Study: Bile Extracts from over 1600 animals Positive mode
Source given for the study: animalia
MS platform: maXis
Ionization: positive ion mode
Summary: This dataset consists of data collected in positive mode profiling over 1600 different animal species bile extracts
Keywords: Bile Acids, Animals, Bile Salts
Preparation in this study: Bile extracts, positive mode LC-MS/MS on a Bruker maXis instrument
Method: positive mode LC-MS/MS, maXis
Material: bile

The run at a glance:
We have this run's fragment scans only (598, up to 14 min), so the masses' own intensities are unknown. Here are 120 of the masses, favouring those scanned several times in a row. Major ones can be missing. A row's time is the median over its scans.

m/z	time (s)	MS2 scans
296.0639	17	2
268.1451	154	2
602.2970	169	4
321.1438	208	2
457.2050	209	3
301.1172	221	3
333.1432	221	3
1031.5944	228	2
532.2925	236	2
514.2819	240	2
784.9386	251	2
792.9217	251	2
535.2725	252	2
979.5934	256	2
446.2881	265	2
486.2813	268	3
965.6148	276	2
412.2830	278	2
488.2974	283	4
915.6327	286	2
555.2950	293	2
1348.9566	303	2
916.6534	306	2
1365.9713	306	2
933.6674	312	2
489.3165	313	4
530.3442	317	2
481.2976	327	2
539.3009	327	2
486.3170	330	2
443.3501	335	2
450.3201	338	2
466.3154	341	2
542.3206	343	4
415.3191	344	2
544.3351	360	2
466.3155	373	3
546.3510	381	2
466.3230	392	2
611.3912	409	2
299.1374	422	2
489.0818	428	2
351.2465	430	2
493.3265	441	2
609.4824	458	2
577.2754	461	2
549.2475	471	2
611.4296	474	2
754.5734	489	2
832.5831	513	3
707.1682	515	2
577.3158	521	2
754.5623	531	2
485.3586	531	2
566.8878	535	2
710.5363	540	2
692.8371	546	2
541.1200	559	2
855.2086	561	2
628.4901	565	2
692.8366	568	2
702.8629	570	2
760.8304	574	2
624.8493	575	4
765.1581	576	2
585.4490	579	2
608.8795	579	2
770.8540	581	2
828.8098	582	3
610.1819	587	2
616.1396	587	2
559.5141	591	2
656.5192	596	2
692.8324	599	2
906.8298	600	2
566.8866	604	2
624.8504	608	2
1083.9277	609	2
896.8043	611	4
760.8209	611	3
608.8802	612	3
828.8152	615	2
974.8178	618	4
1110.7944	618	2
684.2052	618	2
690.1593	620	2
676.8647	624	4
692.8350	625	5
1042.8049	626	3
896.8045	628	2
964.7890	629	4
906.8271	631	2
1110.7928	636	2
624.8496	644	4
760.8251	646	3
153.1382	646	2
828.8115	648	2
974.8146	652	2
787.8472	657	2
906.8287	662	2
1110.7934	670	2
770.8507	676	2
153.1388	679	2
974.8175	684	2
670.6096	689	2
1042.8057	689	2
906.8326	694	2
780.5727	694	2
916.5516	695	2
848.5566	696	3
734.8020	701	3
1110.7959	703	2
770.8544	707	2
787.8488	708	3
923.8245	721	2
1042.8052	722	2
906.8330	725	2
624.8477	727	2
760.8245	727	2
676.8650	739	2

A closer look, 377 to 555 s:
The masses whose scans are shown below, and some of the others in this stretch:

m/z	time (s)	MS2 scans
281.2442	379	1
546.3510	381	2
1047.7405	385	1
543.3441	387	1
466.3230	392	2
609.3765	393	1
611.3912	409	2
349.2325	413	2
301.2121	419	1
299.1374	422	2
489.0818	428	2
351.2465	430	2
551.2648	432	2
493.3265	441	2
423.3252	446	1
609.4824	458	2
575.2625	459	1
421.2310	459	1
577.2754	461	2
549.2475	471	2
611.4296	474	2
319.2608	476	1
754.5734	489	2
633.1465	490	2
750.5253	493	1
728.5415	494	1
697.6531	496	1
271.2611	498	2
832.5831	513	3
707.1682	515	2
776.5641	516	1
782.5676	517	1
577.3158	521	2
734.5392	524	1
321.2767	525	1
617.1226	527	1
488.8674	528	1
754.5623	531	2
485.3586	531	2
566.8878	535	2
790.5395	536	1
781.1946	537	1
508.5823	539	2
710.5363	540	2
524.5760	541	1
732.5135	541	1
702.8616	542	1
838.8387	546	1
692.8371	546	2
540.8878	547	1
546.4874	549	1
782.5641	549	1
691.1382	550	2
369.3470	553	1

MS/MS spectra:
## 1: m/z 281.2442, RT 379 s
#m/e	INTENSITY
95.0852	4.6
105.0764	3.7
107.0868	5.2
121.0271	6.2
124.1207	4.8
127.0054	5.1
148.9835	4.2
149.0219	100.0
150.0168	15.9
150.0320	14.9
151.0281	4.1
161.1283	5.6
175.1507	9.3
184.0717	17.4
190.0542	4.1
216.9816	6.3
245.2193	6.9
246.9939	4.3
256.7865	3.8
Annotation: Tentative composition C18H33O2+. A better scan would help confirm this. Some main peaks are unassigned, so the spectrum may be mixed.

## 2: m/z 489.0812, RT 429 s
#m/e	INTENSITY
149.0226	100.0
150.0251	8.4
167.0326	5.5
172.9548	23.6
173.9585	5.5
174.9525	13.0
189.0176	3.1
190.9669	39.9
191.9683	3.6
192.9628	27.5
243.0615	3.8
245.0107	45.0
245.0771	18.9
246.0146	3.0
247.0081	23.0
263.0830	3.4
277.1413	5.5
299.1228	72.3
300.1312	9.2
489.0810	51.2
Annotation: Likely formula C23H24Cl2O6 ([M+Na]+, ion C23H24Cl2NaO6+). Estimated probability 0.97. Class: Benzene and substituted derivatives.
Assigned peaks: 149.0226 C8H5O3+; 172.9548 C7H3Cl2O+; 247.0081 C14H9Cl2+; 299.1228 C16H20NaO4+; 489.0810 C23H24Cl2NaO6+ (precursor)

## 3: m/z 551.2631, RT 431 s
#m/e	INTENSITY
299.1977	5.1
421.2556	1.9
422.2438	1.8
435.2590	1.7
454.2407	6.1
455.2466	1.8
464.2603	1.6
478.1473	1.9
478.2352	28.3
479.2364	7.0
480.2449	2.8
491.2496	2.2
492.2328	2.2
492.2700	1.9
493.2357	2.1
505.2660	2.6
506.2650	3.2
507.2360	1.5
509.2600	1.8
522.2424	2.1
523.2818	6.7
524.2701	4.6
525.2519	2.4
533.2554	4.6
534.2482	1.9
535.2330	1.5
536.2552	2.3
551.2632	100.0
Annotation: Tentative composition C33H35N4O4+. Estimated probability 0.52. Class: Tetrapyrroles and derivatives.
Assigned peaks: 421.2556 C31H33O+; 454.2407 C30H32NO3+; 464.2603 C32H34NO2+; 478.2352 C32H32NO3+; 507.2360 C31H31N4O3+; 522.2424 C32H32N3O4+; 525.2519 C31H33N4O4+; 533.2554 C33H33N4O3+; 535.2330 C32H31N4O4+; 551.2632 C33H35N4O4+ (precursor)

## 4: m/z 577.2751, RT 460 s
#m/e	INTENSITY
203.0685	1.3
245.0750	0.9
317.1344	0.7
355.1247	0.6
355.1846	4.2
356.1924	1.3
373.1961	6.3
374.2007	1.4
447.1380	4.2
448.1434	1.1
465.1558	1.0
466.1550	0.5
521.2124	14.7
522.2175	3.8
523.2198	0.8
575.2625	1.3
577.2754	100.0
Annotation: Likely formula C32H42O8 ([M+Na]+, ion C32H42NaO8+). Estimated probability 0.93.
Assigned peaks: 355.1846 C20H28NaO4+; 447.1380 C24H24NaO7+; 521.2124 C28H34NaO8+; 577.2754 C32H42NaO8+ (precursor)

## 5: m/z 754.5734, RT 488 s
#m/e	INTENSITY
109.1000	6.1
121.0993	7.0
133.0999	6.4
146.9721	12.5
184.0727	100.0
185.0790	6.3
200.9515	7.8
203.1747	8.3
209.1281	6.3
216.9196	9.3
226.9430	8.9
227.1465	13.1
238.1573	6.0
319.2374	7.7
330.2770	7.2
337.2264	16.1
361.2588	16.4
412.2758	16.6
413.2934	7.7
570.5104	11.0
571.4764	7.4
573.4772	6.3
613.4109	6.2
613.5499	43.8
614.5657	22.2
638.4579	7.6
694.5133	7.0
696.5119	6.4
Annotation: Tentative composition C43H81NO7P+. Estimated probability 0.76. Class: Glycerophospholipids.
Assigned peaks: 109.1000 C8H13+; 133.0999 C10H13+; 184.0727 C5H15NO4P+; 209.1281 C9H22O3P+; 319.2374 C17H36O3P+; 330.2770 C22H36NO+; 614.5657 C37H77NO3P+; 638.4579 C36H65NO6P+; 694.5133 C40H73NO6P+

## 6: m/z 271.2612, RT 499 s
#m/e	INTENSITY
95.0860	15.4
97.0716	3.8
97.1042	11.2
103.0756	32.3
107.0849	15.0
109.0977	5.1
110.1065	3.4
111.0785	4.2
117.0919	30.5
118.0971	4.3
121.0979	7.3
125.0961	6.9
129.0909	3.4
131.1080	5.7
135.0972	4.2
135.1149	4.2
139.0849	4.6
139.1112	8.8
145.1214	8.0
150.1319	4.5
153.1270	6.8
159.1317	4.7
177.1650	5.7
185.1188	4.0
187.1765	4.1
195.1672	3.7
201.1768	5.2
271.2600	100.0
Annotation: Formula candidates: C17H35O2+, score 0.57. The first would be C17H34O2 as [M+H]+. If C17H35O2+: fragments: 145.1214 C8H17O2+, 139.1112 C9H15O+, 129.0909 C7H13O2+, 125.0961 C8H13O+, 117.0919 C6H13O2+, 107.0849 C8H11+, 103.0756 C5H11O2+, 95.0860 C7H11+. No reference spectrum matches.

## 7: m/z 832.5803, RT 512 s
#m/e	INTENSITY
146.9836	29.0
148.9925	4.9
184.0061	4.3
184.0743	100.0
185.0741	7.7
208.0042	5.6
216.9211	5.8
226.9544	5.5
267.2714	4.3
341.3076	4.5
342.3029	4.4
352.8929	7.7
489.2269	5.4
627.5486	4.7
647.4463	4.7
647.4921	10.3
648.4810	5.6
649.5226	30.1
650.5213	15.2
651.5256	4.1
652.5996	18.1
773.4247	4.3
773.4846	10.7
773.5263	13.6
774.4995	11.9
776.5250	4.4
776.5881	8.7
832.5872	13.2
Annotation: Likely the lipid PC 40:7 (C48H82NO8P, [M+H]+). Estimated probability 0.76.
Assigned peaks: 146.9836 C4H4O4P+; 649.5226 C43H69O4+; 650.5213 C39H73NO4P+; 652.5996 C44H78NO2+; 774.4995 C44H73NO8P+; 776.5250 C44H75NO8P+; 776.5881 C46H83NO6P+; 832.5872 C48H83NO8P+ (precursor)

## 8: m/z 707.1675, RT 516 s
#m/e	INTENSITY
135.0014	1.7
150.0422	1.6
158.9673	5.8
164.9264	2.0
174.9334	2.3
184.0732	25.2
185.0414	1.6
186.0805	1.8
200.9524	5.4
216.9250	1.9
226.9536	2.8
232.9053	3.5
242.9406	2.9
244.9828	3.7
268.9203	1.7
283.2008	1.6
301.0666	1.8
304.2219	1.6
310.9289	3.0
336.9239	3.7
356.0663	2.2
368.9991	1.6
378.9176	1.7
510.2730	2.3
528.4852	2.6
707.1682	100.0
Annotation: Reads as siloxane background ion. A better scan would help confirm this. Estimated probability 0.93.

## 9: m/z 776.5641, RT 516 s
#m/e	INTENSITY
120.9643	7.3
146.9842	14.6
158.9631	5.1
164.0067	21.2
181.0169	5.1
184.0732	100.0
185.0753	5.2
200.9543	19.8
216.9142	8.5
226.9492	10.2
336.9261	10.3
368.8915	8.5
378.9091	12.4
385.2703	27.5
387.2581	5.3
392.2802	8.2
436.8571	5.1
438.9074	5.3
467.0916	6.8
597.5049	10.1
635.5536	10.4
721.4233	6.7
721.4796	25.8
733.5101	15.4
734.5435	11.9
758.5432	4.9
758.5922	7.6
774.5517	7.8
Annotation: Tentative composition C45H79NO7P+. A better scan would help confirm this. Estimated probability 0.90.
Assigned peaks: 146.9842 C4H4O4P+; 184.0732 C5H15NO4P+; 392.2802 C23H38NO4+; 635.5536 C40H76O3P+; 733.5101 C43H74O7P+; 734.5435 C43H77NO6P+; 758.5432 C45H77NO6P+

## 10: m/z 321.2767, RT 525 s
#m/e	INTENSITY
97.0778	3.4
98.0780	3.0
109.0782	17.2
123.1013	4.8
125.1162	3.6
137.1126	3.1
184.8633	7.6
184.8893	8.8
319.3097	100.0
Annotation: Tentative composition C19H38NaO2+. This ion alone may not settle the call. Some main peaks are unassigned, so the spectrum may be mixed.

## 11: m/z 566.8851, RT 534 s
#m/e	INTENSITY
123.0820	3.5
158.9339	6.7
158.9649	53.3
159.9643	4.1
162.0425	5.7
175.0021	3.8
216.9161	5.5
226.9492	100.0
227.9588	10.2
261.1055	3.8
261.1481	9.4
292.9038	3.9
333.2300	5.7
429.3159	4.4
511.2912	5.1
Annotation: Reads as salt cluster ion. Estimated probability 0.86.

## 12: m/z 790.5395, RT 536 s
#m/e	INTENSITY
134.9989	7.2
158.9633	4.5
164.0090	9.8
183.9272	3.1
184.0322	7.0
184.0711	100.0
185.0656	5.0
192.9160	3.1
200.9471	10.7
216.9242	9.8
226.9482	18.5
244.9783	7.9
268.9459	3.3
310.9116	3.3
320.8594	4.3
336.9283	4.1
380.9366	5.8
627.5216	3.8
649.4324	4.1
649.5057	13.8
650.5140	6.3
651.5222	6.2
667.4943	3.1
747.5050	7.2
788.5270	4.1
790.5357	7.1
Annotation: Tentative composition C45H77NO8P+.

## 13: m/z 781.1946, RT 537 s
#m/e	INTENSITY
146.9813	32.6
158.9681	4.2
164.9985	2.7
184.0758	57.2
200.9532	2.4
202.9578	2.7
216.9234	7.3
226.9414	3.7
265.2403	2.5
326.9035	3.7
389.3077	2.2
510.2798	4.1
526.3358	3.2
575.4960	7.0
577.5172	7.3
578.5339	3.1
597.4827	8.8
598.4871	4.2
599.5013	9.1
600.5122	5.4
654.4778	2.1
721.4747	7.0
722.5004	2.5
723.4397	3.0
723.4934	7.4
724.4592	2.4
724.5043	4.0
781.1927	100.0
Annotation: Reads as siloxane background ion. A better scan would help confirm this. Estimated probability 0.93.

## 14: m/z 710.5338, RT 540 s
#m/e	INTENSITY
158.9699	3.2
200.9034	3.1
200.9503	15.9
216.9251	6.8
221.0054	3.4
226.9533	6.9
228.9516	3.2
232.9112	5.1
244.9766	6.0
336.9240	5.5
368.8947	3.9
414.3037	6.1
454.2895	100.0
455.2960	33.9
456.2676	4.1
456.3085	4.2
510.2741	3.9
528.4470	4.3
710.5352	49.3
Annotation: Likely formula C42H73NO6 ([M+Na]+, ion C42H73NNaO6+). Estimated probability 0.75.
Candidates for C42H73NO6 [M+Na]+, with the chance of each: CCCCCCCCCCCCCCCC(=O)OC1CCC2(C)C(CCC3C2CC(O)C2(C)C(C(C)CCC(=O)NCC(=O)O)CCC32)C1: 0.39; CCCCCCCCCCCCCCCC(=O)OC1CC2C(CCC3CC(O)CCC32C)C2CCC(C(C)CCC(=O)NCC(=O)O)C12C (in silico): 0.04; CCCCCCCCCCCCCCCC(=O)OC1CC2CC(O)CCC2(C)C2CCC3(C)C(C(C)CCC(=O)NCC(=O)O)CCC3C12 (in silico): 0.04; other: 0.53
Assigned peaks: 454.2895 C26H41NNaO4+; 456.2676 C25H39NNaO5+; 710.5352 C42H73NNaO6+ (precursor)

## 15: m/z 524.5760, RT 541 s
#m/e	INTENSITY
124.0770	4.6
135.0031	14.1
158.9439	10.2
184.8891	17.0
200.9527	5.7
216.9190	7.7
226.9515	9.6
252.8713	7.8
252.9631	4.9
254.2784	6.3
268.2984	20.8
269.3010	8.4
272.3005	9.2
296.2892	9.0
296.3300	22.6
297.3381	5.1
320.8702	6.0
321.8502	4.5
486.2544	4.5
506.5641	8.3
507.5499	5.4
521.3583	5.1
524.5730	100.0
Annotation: Tentative composition C35H74NO+.

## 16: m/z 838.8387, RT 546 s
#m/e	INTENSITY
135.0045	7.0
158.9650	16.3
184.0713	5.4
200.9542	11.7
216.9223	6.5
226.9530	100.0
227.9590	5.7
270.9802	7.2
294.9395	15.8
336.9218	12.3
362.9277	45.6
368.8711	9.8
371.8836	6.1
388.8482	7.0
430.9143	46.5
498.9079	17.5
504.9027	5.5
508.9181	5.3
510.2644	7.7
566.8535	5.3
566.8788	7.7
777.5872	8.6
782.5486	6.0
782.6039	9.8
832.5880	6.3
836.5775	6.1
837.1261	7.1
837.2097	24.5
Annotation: Reads as salt cluster ion. Estimated probability 0.71.

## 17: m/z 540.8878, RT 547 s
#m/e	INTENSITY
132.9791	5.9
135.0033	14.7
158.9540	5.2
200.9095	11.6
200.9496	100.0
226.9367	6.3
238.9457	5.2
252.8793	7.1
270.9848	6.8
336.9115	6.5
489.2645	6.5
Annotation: Reads as inorganic or metal-containing ion. A better scan would help confirm this. Estimated probability 0.77.

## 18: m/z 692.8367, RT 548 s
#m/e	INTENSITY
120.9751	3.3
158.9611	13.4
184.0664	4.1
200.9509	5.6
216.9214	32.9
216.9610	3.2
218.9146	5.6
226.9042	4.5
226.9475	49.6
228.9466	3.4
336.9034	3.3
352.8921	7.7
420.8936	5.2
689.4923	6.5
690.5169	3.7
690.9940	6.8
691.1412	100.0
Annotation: Reads as inorganic or metal-containing ion. Estimated probability 0.80.

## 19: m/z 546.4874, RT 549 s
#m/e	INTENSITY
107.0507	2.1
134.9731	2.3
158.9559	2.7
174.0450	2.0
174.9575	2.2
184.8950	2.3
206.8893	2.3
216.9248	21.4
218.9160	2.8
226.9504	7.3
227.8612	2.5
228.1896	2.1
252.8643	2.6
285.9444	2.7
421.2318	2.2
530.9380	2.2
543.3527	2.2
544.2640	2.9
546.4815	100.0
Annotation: Tentative composition C33H65NNaO3+. This ion alone may not settle the call.

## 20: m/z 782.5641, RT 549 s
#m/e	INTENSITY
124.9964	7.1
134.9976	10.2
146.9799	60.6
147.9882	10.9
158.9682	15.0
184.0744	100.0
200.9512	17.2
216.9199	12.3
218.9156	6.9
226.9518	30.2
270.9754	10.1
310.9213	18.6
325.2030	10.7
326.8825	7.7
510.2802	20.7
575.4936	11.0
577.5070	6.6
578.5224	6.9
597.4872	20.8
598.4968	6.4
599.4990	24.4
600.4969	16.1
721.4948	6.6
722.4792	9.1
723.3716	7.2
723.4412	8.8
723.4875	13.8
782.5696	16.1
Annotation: Likely formula C44H80NO8P ([M+H]+, ion C44H81NO8P+).

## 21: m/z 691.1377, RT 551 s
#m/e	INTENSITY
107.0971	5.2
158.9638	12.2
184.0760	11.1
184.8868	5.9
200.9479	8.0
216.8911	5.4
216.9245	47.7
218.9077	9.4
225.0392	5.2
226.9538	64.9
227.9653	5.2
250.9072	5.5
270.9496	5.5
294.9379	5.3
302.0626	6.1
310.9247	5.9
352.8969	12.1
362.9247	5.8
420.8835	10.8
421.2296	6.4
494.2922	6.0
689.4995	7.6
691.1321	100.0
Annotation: Reads as inorganic or metal-containing ion. A better scan would help confirm this. Estimated probability 0.78.

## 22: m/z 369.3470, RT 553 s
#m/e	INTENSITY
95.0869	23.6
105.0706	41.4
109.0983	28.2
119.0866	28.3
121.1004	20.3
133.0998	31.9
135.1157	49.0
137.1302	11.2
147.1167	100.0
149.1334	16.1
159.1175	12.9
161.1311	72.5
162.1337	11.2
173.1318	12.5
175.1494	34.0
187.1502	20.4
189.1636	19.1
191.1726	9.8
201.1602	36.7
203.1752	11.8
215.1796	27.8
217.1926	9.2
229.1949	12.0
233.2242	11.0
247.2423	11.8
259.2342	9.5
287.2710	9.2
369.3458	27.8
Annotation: Composition C27H45+; not identified further. Estimated probability 0.91. Class: Steroids and steroid derivatives. A better scan would help confirm this.
Candidates, with the chance of each: 5-beta-cholestan-3-beta,6-beta-diol, CC(C)CCCC(C)C1CCC2C3CC(O)C4CC(O)CCC4(C)C3CCC12C as [M+H-2H2O]+: 0.08; 5beta-cholestane-3alpha,7alpha-diol, CC(C)CCCC(C)C1CCC2C3C(O)CC4CC(O)CCC4(C)C3CCC12C as [M+H-2H2O]+: 0.04; Cholesterol, CC(C)CCCC(C)C1CCC2C3CC=C4CC(O)CCC4(C)C3CCC12C as [M+H-H2O]+: 0.04; CCCCCCC(C)C1CCC2C3CC=C4CC(O)CCC4(C)C3CCC12C as [M+H-H2O]+: 0.03; other: 0.81
Assigned peaks: 105.0706 C8H9+; 119.0866 C9H11+; 121.1004 C9H13+; 133.0998 C10H13+; 135.1157 C10H15+; 147.1167 C11H15+; 149.1334 C11H17+; 159.1175 C12H15+; 161.1311 C12H17+; 173.1318 C13H17+; 175.1494 C13H19+; 189.1636 C14H21+; 215.1796 C16H23+; 229.1949 C17H25+; 233.2242 C17H29+; 247.2423 C18H31+; 287.2710 C21H35+

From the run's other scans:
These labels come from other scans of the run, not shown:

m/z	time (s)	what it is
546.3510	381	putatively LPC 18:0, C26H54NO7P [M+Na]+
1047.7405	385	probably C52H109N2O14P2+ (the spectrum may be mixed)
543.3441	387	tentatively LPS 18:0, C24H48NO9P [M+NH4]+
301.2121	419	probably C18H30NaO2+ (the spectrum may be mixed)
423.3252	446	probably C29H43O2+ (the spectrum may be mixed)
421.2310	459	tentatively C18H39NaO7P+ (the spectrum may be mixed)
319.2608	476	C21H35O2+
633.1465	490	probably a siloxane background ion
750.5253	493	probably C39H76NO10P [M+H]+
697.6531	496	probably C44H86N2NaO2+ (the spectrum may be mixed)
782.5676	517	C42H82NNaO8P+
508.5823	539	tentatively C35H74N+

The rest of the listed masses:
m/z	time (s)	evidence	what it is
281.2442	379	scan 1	tentatively C18H33O2+ (the spectrum may be mixed)
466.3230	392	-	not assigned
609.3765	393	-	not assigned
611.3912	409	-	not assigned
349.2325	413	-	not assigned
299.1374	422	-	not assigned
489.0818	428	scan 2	probably C23H24Cl2O6 [M+Na]+
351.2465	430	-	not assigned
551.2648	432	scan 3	tentatively C33H35N4O4+
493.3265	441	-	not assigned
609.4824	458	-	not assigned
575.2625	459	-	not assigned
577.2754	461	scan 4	probably C32H42O8 [M+Na]+
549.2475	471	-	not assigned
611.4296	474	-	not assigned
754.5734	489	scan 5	tentatively C43H81NO7P+
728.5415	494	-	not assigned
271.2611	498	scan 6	not assigned
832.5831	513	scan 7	likely PC 40:7, C48H82NO8P [M+H]+
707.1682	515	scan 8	probably a siloxane background ion
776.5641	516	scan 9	tentatively C45H79NO7P+
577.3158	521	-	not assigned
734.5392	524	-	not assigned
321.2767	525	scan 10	tentatively C19H38NaO2+ (the spectrum may be mixed)
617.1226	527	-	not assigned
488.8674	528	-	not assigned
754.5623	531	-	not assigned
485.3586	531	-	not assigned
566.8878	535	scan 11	probably a salt cluster ion
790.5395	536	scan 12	tentatively C45H77NO8P+
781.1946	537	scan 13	probably a siloxane background ion
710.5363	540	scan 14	probably C42H73NO6 [M+Na]+
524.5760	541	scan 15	tentatively C35H74NO+
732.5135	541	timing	probably [M+2Na-H]+ of the molecule that gives 710.5363 (C42H73NO6)
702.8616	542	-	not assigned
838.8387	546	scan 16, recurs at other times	probably a salt cluster ion (perhaps background, or a peak's tail)
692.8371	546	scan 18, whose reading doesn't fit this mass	not assigned
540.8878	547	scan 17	probably an inorganic or metal-containing ion
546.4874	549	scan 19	tentatively C33H65NNaO3+
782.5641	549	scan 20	probably C44H80NO8P [M+H]+
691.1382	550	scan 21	probably an inorganic or metal-containing ion
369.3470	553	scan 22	probably C27H45+

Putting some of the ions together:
- At 540 s, 2 masses probably come from one molecule, C42H73NO6: 710.5363 [M+Na]+ and 732.5135 [M+2Na-H]+.